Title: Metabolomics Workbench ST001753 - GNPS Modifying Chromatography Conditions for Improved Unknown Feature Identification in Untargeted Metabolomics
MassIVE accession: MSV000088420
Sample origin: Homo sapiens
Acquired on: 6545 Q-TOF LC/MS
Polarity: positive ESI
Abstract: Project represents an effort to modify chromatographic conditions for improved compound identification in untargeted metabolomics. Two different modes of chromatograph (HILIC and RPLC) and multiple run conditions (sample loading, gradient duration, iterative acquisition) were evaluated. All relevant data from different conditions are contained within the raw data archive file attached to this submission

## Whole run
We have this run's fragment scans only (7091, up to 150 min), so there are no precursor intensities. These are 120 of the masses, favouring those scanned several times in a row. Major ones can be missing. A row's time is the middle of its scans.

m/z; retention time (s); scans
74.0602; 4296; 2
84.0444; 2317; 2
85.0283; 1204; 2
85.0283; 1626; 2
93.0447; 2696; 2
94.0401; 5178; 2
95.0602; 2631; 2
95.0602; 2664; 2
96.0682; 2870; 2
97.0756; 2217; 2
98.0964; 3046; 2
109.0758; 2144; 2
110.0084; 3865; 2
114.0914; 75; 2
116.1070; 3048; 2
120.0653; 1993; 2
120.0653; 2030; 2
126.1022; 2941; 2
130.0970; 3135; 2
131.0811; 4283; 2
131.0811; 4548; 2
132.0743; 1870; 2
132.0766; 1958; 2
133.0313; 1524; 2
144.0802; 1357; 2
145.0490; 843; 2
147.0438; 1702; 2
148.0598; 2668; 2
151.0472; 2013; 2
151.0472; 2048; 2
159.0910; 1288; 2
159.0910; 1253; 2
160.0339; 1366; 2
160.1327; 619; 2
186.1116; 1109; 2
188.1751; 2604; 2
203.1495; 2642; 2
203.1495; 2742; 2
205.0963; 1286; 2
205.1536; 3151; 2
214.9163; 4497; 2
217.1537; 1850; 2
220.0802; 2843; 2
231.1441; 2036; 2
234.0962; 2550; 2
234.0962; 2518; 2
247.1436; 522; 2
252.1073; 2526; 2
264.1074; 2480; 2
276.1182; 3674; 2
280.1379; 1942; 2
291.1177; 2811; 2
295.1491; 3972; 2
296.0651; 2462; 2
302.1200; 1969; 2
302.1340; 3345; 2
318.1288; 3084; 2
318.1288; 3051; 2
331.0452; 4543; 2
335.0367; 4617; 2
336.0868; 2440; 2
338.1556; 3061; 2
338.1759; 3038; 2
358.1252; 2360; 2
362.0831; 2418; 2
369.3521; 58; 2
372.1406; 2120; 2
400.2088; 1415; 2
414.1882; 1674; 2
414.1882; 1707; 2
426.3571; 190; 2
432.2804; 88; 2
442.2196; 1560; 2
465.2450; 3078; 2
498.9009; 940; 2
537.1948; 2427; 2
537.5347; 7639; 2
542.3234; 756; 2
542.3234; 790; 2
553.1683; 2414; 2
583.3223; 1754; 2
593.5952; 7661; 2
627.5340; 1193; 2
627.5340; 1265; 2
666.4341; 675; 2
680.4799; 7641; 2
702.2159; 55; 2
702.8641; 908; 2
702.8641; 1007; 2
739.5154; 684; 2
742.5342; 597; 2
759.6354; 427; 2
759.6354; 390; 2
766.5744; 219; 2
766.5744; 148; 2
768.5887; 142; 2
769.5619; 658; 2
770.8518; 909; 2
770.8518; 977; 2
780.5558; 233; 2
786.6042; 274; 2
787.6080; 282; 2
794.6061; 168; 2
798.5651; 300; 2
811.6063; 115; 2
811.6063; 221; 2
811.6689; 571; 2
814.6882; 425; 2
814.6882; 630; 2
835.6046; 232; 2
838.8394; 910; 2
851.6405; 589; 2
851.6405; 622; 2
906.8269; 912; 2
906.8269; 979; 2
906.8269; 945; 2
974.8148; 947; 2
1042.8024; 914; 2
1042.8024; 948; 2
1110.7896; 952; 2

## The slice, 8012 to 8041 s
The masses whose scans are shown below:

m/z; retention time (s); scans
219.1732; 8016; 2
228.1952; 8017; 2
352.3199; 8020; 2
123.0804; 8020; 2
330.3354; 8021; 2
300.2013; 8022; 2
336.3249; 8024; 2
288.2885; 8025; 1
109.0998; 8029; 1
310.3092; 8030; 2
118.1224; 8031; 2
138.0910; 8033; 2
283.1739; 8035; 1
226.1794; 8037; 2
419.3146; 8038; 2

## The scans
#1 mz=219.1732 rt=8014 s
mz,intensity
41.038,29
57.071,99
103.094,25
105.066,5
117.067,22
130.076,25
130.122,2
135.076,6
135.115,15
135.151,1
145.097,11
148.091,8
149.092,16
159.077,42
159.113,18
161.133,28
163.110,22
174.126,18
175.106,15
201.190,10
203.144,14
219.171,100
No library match. No formula scored well. Small ions: 161.133 C12H17+, 57.071 C4H9+, 41.038 C3H5+.

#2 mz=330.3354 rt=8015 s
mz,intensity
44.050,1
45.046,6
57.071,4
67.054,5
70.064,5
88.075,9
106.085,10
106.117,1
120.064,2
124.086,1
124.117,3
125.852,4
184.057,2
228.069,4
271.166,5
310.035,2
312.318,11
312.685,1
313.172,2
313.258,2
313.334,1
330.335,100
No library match. No formula scored well. Small ions: 120.064 C4H10NO3+, 88.075 C4H10NO+, 57.071 C4H9+, 44.050 C2H6N+.

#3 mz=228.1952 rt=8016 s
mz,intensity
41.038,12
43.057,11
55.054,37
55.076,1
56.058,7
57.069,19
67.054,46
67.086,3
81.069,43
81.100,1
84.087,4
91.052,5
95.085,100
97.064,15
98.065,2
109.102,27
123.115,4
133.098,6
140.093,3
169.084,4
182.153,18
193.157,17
Composition C13H26NO2+; not identified further. Confidence 1.00.
Peak assignments: 193.157 = C13H21O+ (loss of H2O + NH3); 182.153 = C11H20NO+ (loss of C2H6O); 109.102 = C8H13+; 97.064 = C6H9O+; 95.085 = C7H11+; 81.069 = C6H9+; 67.054 = C5H7+; 57.069 = C4H9+; 55.054 = C4H7+; 41.038 = C3H5+

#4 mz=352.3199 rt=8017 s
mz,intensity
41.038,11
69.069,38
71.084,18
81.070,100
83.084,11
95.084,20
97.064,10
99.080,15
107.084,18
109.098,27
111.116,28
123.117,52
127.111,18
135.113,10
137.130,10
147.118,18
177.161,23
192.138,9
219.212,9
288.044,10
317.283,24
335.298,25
Best ion formula, uncertain: C22H42NO2+. Confidence 0.87.
Peak assignments: 317.283 = C22H37O+ (loss of H2O + NH3); 219.212 = C16H27+; 192.138 = C12H18NO+; 147.118 = C11H15+; 127.111 = C8H15O+; 123.117 = C9H15+; 111.116 = C8H15+; 99.080 = C6H11O+; 97.064 = C6H9O+; 81.070 = C6H9+; 71.084 = C5H11+; 69.069 = C5H9+; 41.038 = C3H5+

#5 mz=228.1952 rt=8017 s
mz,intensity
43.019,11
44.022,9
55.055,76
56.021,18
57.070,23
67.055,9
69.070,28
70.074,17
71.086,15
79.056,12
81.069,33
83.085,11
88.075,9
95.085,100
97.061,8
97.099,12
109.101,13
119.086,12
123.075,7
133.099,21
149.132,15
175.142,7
Composition C13H26NO2+; not identified further. Confidence 0.98.
Peak assignments: 149.132 = C11H17+; 119.086 = C9H11+; 109.101 = C8H13+; 95.085 = C7H11+; 88.075 = C4H10NO+; 83.085 = C6H11+; 71.086 = C5H11+; 69.070 = C5H9+; 67.055 = C5H7+; 57.070 = C4H9+; 55.055 = C4H7+; 43.019 = C2H3O+

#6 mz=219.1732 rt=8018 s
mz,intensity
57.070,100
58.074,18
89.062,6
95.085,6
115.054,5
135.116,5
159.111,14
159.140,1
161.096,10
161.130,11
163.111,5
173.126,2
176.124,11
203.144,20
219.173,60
Best ion formula, uncertain: C15H23O+. Confidence 0.87.
Peak assignments: 219.173 = C15H23O+ precursor; 203.144 = C14H19O+ (loss of CH4); 163.111 = C11H15O+ (loss of C4H8); 161.096 = C11H13O+ (loss of C4H10); 135.116 = C10H15+ (loss of C5H8O); 115.054 = C9H7+; 95.085 = C7H11+; 57.070 = C4H9+

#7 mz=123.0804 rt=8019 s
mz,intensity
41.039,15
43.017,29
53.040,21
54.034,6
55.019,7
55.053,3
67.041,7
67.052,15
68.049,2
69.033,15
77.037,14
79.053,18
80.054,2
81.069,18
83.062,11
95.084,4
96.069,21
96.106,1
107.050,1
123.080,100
Likely formula C8H10O ([M+H]+, ion C8H11O+). Confidence 0.86.
Peak assignments: 123.080 = C8H11O+ precursor; 81.069 = C6H9+ (loss of C2H2O); 79.053 = C6H7+ (loss of C2H4O); 69.033 = C4H5O+ (loss of C4H6); 55.053 = C4H7+ (loss of C4H4O); 55.019 = C3H3O+ (loss of C5H8); 43.017 = C2H3O+ (loss of C6H8); 41.039 = C3H5+ (loss of C5H6O)

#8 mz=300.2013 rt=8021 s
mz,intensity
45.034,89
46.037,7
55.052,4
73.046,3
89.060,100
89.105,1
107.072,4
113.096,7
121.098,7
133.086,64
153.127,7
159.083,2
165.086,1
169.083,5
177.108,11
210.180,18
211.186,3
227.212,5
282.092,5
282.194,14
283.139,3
Likely Hexaethylene glycol, OCCOCCOCCOCCOCCOCCO (C12H26O7, [M+NH4]+). Confidence 0.88.
Structure candidates for C12H26O7 [M+NH4]+, most likely first: Hexaethylene glycol, OCCOCCOCCOCCOCCOCCO (88%); something else (12%)
Peak assignments: 153.127 = C10H17O+; 133.086 = C6H13O3+ from *CCOCCOCCO; 113.096 = C7H13O+; 89.060 = C4H9O2+ from *CCOCCO; 45.034 = C2H5O+

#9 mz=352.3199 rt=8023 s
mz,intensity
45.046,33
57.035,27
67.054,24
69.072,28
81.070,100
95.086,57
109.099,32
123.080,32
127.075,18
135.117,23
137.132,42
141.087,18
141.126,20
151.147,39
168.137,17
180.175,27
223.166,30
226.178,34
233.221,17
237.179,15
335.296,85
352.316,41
Likely formula C22H41NO2 ([M+H]+, ion C22H42NO2+). Confidence 0.84.
Peak assignments: 335.296 = C22H39O2+ (loss of NH3); 180.175 = C12H22N+; 168.137 = C10H18NO+; 151.147 = C11H19+; 137.132 = C10H17+; 135.117 = C10H15+; 127.075 = C7H11O2+; 123.080 = C8H11O+; 95.086 = C7H11+; 81.070 = C6H9+; 67.054 = C5H7+

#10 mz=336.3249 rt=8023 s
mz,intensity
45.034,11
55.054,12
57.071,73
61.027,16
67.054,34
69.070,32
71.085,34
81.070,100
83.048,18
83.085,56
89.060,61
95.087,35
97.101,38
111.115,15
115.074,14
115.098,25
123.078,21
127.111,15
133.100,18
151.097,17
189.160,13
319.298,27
A weak lead: FA 22:2 amide, C22H41NO, [M+H]+. Confidence 0.58.
Peak assignments: 319.298 = C22H39O+ (loss of NH3); 133.100 = C10H13+; 127.111 = C8H15O+; 97.101 = C7H13+; 95.087 = C7H11+; 83.085 = C6H11+; 83.048 = C5H7O+; 81.070 = C6H9+; 71.085 = C5H11+; 69.070 = C5H9+; 67.054 = C5H7+; 57.071 = C4H9+; 55.054 = C4H7+; 45.034 = C2H5O+

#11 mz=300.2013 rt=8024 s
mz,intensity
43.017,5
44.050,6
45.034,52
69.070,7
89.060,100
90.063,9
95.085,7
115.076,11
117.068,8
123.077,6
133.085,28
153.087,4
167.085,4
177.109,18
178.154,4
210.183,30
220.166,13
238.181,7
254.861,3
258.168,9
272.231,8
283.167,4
Likely Hexaethylene glycol, OCCOCCOCCOCCOCCOCCO (C12H26O7, [M+NH4]+). Confidence 0.84.
Structure candidates for C12H26O7 [M+NH4]+, most likely first: Hexaethylene glycol, OCCOCCOCCOCCOCCOCCO (84%); something else (16%)
Peak assignments: 133.085 = C6H13O3+ from *CCOCCOCCO; 115.076 = C6H11O2+; 95.085 = C7H11+; 89.060 = C4H9O2+ from *CCOCCO; 69.070 = C5H9+; 45.034 = C2H5O+; 43.017 = C2H3O+

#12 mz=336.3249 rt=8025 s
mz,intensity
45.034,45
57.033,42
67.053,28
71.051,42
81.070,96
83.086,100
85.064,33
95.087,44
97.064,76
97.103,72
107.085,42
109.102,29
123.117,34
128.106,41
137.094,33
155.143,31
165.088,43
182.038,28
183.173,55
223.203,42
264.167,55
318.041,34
A weak lead: FA 22:2 amide, C22H41NO, [M+H]+. This scan alone may not settle the call. Confidence 0.54.
Peak assignments: 183.173 = C12H23O+; 155.143 = C10H19O+; 128.106 = C7H14NO+; 123.117 = C9H15+; 109.102 = C8H13+; 107.085 = C8H11+; 97.064 = C6H9O+; 85.064 = C5H9O+; 83.086 = C6H11+; 81.070 = C6H9+; 67.053 = C5H7+; 57.033 = C3H5O+; 45.034 = C2H5O+

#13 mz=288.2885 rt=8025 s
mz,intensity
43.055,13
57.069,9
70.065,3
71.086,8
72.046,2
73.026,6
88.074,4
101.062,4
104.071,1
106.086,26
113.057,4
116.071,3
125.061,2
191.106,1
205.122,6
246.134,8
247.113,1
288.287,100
Composition C17H38NO2+; not identified further. Confidence 0.93.
Structure candidates for C17H34O2 [M+NH4]+, most likely first: Methyl hexadecanoate, CCCCCCCCCCCCCCCC(=O)OC (29%); FA 17:0, CCCCCCCCCCCCCCCCC(=O)O (8%); something else (63%)
Peak assignments: 288.287 = C17H38NO2+ precursor; 106.086 = C4H12NO2+; 104.071 = C4H10NO2+; 71.086 = C5H11+; 70.065 = C4H8N+; 57.069 = C4H9+; 43.055 = C3H7+

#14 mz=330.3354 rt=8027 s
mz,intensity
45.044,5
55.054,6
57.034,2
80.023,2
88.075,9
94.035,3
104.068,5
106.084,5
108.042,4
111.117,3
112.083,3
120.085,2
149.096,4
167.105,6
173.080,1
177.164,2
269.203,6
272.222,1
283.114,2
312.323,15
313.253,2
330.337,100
Best ion formula, uncertain: C20H44NO2+.

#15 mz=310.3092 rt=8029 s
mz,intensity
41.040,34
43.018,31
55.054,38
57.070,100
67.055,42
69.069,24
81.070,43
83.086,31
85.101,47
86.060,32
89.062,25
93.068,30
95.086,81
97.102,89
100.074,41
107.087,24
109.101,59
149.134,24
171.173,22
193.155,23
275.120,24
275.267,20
Best ion formula, uncertain: C20H40NO+. Confidence 0.81.
Peak assignments: 171.173 = C11H23O+; 109.101 = C8H13+; 97.102 = C7H13+; 95.086 = C7H11+; 86.060 = C4H8NO+; 85.101 = C6H13+; 83.086 = C6H11+; 81.070 = C6H9+; 69.069 = C5H9+; 67.055 = C5H7+; 57.070 = C4H9+; 55.054 = C4H7+; 43.018 = C2H3O+; 41.040 = C3H5+

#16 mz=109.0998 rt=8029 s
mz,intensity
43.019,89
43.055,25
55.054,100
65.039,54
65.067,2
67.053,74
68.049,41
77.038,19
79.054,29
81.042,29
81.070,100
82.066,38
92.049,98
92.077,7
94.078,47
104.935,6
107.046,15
Best ion formula, uncertain: C8H13+. Confidence 0.75.
Peak assignments: 81.070 = C6H9+ (loss of C2H4); 79.054 = C6H7+ (loss of C2H6); 67.053 = C5H7+ (loss of C3H6); 65.039 = C5H5+ (loss of C3H8); 55.054 = C4H7+ (loss of C4H6); 43.055 = C3H7+ (loss of C5H6)

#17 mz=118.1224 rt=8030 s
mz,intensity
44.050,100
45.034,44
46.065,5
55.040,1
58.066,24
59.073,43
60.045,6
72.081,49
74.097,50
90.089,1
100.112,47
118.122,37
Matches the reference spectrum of N,N-Diethylethanolamine. Formula C6H15NO, ion [M+H]+, structure CCN(CC)CCO. No standard was run, so an isomer is possible. (Organic nitrogen compounds / Organonitrogen compounds).
Peak assignments: 118.122 = C6H16NO+ precursor; 100.112 = C6H14N+ (loss of H2O); 74.097 = C4H12N+ (loss of C2H4O); 72.081 = C4H10N+ (loss of C2H6O); 58.066 = C3H8N+ (loss of C3H8O); 46.065 = C2H8N+ (loss of C4H8O); 45.034 = C2H5O+ (loss of C4H11N); 44.050 = C2H6N+ (loss of C4H10O)

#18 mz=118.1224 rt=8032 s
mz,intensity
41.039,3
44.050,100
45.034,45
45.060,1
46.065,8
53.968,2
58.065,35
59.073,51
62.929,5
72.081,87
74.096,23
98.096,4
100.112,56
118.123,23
Level 2: N,N-Diethylethanolamine | C6H15NO | [M+H]+ | CCN(CC)CCO No standard was run, so an isomer is possible. (Organic nitrogen compounds > Organonitrogen compounds).
Peak assignments: 118.123 = C6H16NO+ precursor; 100.112 = C6H14N+ (loss of H2O); 74.096 = C4H12N+ (loss of C2H4O); 72.081 = C4H10N+ (loss of C2H6O); 58.065 = C3H8N+ (loss of C3H8O); 46.065 = C2H8N+ (loss of C4H8O); 45.034 = C2H5O+ (loss of C4H11N); 44.050 = C2H6N+ (loss of C4H10O)

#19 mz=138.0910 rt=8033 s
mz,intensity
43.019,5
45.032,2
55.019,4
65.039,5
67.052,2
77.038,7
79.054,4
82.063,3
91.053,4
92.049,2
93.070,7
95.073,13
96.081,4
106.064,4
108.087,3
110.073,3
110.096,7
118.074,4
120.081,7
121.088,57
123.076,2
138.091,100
Likely formula C8H11NO ([M+H]+, ion C8H12NO+). Confidence 0.72.
Structure candidates, most likely first: 2,4,6-Trimethylpyridine 1-oxide, Cc1cc(C)[n+]([O-])c(C)c1 as [M+H]+ (25%); 1-hydroxy-2,4,5-trimethylpyridin-1-ium, Cc1cc(C)[n+](O)cc1C as [M]+ (13%); 1-hydroxy-2,3,6-trimethylpyridin-1-ium, Cc1ccc(C)[n+](O)c1C as [M]+ (9%); 1-hydroxy-2,3,4-trimethylpyridin-1-ium, Cc1cc[n+](O)c(C)c1C as [M]+ (7%); 2,3,5-trimethyl-1-oxidopyridin-1-ium, Cc1cc(C)c(C)[n+]([O-])c1 as [M+H]+ (4%); something else (42%)
Peak assignments: 138.091 = C8H12NO+ precursor; 121.088 = C8H11N+•; 120.081 = C8H10N+ (loss of H2O); 110.096 = C7H12N+ (loss of CO); 106.064 = C7H8N+ (loss of CH4O); 96.081 = C6H10N+ (loss of C2H2O); 93.070 = C7H9+ (loss of CH3NO); 79.054 = C6H7+ (loss of C2H5NO); 77.038 = C6H5+ (loss of C2H7NO); 65.039 = C5H5+ (loss of C3H7NO); 55.019 = C3H3O+ (loss of C5H9N)

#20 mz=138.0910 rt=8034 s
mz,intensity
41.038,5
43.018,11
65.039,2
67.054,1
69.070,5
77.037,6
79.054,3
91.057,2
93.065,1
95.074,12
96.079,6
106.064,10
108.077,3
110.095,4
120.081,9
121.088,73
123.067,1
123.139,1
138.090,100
Composition C8H12NO+; not identified further. Confidence 0.99.
Structure candidates, most likely first: 2,4,6-Trimethylpyridine 1-oxide, Cc1cc(C)[n+]([O-])c(C)c1 as [M+H]+ (17%); 1-hydroxy-3,4,5-trimethylpyridin-1-ium, Cc1c[n+](O)cc(C)c1C as [M]+ (9%); 1-hydroxy-2,3,4-trimethylpyridin-1-ium, Cc1cc[n+](O)c(C)c1C as [M]+ (9%); 1-hydroxy-2,3,6-trimethylpyridin-1-ium, Cc1ccc(C)[n+](O)c1C as [M]+ (8%); 2,4,5-trimethyl-1-oxidopyridin-1-ium, Cc1cc(C)[n+]([O-])cc1C as [M+H]+ (4%); something else (53%)
Peak assignments: 138.090 = C8H12NO+ precursor; 121.088 = C8H11N+•; 120.081 = C8H10N+ (loss of H2O); 79.054 = C6H7+ (loss of C2H5NO); 77.037 = C6H5+ (loss of C2H7NO); 69.070 = C5H9+ (loss of C3H3NO); 43.018 = C2H3O+ (loss of C6H9N); 41.038 = C3H5+ (loss of C5H7NO)

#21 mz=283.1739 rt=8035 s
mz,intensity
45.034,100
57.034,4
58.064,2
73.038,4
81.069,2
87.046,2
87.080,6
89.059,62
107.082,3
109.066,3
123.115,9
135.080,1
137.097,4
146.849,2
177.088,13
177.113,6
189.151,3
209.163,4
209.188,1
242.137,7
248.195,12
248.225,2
Best ion formula, uncertain: C12H27O7+. This spectrum alone may not be enough to confirm it. Confidence 0.64.
Structure candidates for C12H26O7 [M+H]+, most likely first: Hexaethylene glycol, OCCOCCOCCOCCOCCOCCO (47%); something else (53%)
Peak assignments: 89.059 = C4H9O2+; 87.080 = C5H11O+; 57.034 = C3H5O+; 45.034 = C2H5O+

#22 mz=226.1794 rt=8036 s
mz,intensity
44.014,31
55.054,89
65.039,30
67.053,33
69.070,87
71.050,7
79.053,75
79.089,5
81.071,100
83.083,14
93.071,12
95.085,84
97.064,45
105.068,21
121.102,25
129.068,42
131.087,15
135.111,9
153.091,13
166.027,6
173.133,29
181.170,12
Composition C13H24NO2+; not identified further. Confidence 1.00.
Peak assignments: 173.133 = C13H17+ (loss of 2 H2O + NH3); 153.091 = C9H13O2+ (loss of C4H11N); 121.102 = C9H13+; 97.064 = C6H9O+; 95.085 = C7H11+; 81.071 = C6H9+; 79.053 = C6H7+; 71.050 = C4H7O+; 69.070 = C5H9+; 67.053 = C5H7+; 65.039 = C5H5+; 55.054 = C4H7+; 44.014 = CH2NO+

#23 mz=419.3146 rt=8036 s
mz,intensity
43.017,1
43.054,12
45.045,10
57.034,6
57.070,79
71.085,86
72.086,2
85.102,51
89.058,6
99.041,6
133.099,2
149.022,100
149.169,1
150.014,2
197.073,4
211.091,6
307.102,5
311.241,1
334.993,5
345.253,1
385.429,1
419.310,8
Bis(3,5,5-trimethylhexyl) phthalate, C26H42O4, [M+H]+, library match (level 2). SMILES CC(CCOC(=O)c1ccccc1C(=O)OCCC(C)CC(C)(C)C)CC(C)(C)C A positional isomer or stereoisomer could give the same spectrum.
Peak assignments: 419.310 = C26H43O4+ precursor; 149.022 = C8H5O3+; 85.102 = C6H13+; 71.085 = C5H11+; 57.070 = C4H9+; 43.054 = C3H7+

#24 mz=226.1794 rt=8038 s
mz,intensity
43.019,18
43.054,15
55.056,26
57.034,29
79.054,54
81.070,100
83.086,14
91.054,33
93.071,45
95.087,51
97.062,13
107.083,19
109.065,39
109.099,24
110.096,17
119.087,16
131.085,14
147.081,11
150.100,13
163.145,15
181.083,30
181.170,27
Likely formula C13H23NO2 ([M+H]+, ion C13H24NO2+). Confidence 0.84.
Peak assignments: 131.085 = C10H11+; 110.096 = C7H12N+; 109.065 = C7H9O+; 91.054 = C7H7+; 83.086 = C6H11+; 81.070 = C6H9+; 79.054 = C6H7+; 57.034 = C3H5O+; 43.054 = C3H7+; 43.019 = C2H3O+

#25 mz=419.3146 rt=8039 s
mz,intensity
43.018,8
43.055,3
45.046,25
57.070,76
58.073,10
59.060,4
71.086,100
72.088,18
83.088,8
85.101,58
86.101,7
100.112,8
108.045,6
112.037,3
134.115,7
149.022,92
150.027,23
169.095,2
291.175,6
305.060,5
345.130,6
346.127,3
Tentatively Diisononyl phthalate, CC(C)CCCCCCOC(=O)c1ccccc1C(=O)OCCCCCCC(C)C or a related isomer (C26H42O4, [M+H]+). Confidence 0.65. Class: Benzene and substituted derivatives. This scan alone may not settle the call.
Peak assignments: 85.101 = C6H13+; 71.086 = C5H11+; 57.070 = C4H9+; 43.018 = C2H3O+

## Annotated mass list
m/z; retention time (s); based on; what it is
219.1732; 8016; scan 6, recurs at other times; tentatively C15H23O+ (perhaps background, or a peak's tail)
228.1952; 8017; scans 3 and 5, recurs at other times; C13H26NO2+ (perhaps background, or a peak's tail)
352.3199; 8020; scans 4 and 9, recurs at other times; probably C22H41NO2 [M+H]+ (perhaps background, or a peak's tail)
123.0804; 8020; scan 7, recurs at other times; probably C8H10O [M+H]+ (perhaps background, or a peak's tail)
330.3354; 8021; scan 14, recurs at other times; tentatively C20H44NO2+ (perhaps background, or a peak's tail)
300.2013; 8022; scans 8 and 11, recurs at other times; likely Hexaethylene glycol, C12H26O7 [M+NH4]+, usually a lab contaminant (perhaps background, or a peak's tail)
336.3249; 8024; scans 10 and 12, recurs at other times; tentatively FA 22:2 amide, C22H41NO [M+H]+, usually a lab contaminant (perhaps background, or a peak's tail)
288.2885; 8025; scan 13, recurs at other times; C17H38NO2+ (perhaps background, or a peak's tail)
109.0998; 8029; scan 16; tentatively C8H13+
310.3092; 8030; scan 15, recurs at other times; tentatively C20H40NO+ (perhaps background, or a peak's tail)
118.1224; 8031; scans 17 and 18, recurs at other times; putatively N,N-Diethylethanolamine, C6H15NO [M+H]+, usually a lab contaminant (perhaps background, or a peak's tail)
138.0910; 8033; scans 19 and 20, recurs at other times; probably C8H11NO [M+H]+ (perhaps background, or a peak's tail)
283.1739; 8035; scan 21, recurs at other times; tentatively C12H27O7+ (perhaps background, or a peak's tail)
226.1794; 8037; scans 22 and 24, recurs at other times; probably C13H23NO2 [M+H]+ (perhaps background, or a peak's tail)
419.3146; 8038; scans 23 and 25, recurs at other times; putatively Bis(3,5,5-trimethylhexyl) phthalate or an isomer, C26H42O4 [M+H]+, usually a lab contaminant (perhaps background, or a peak's tail)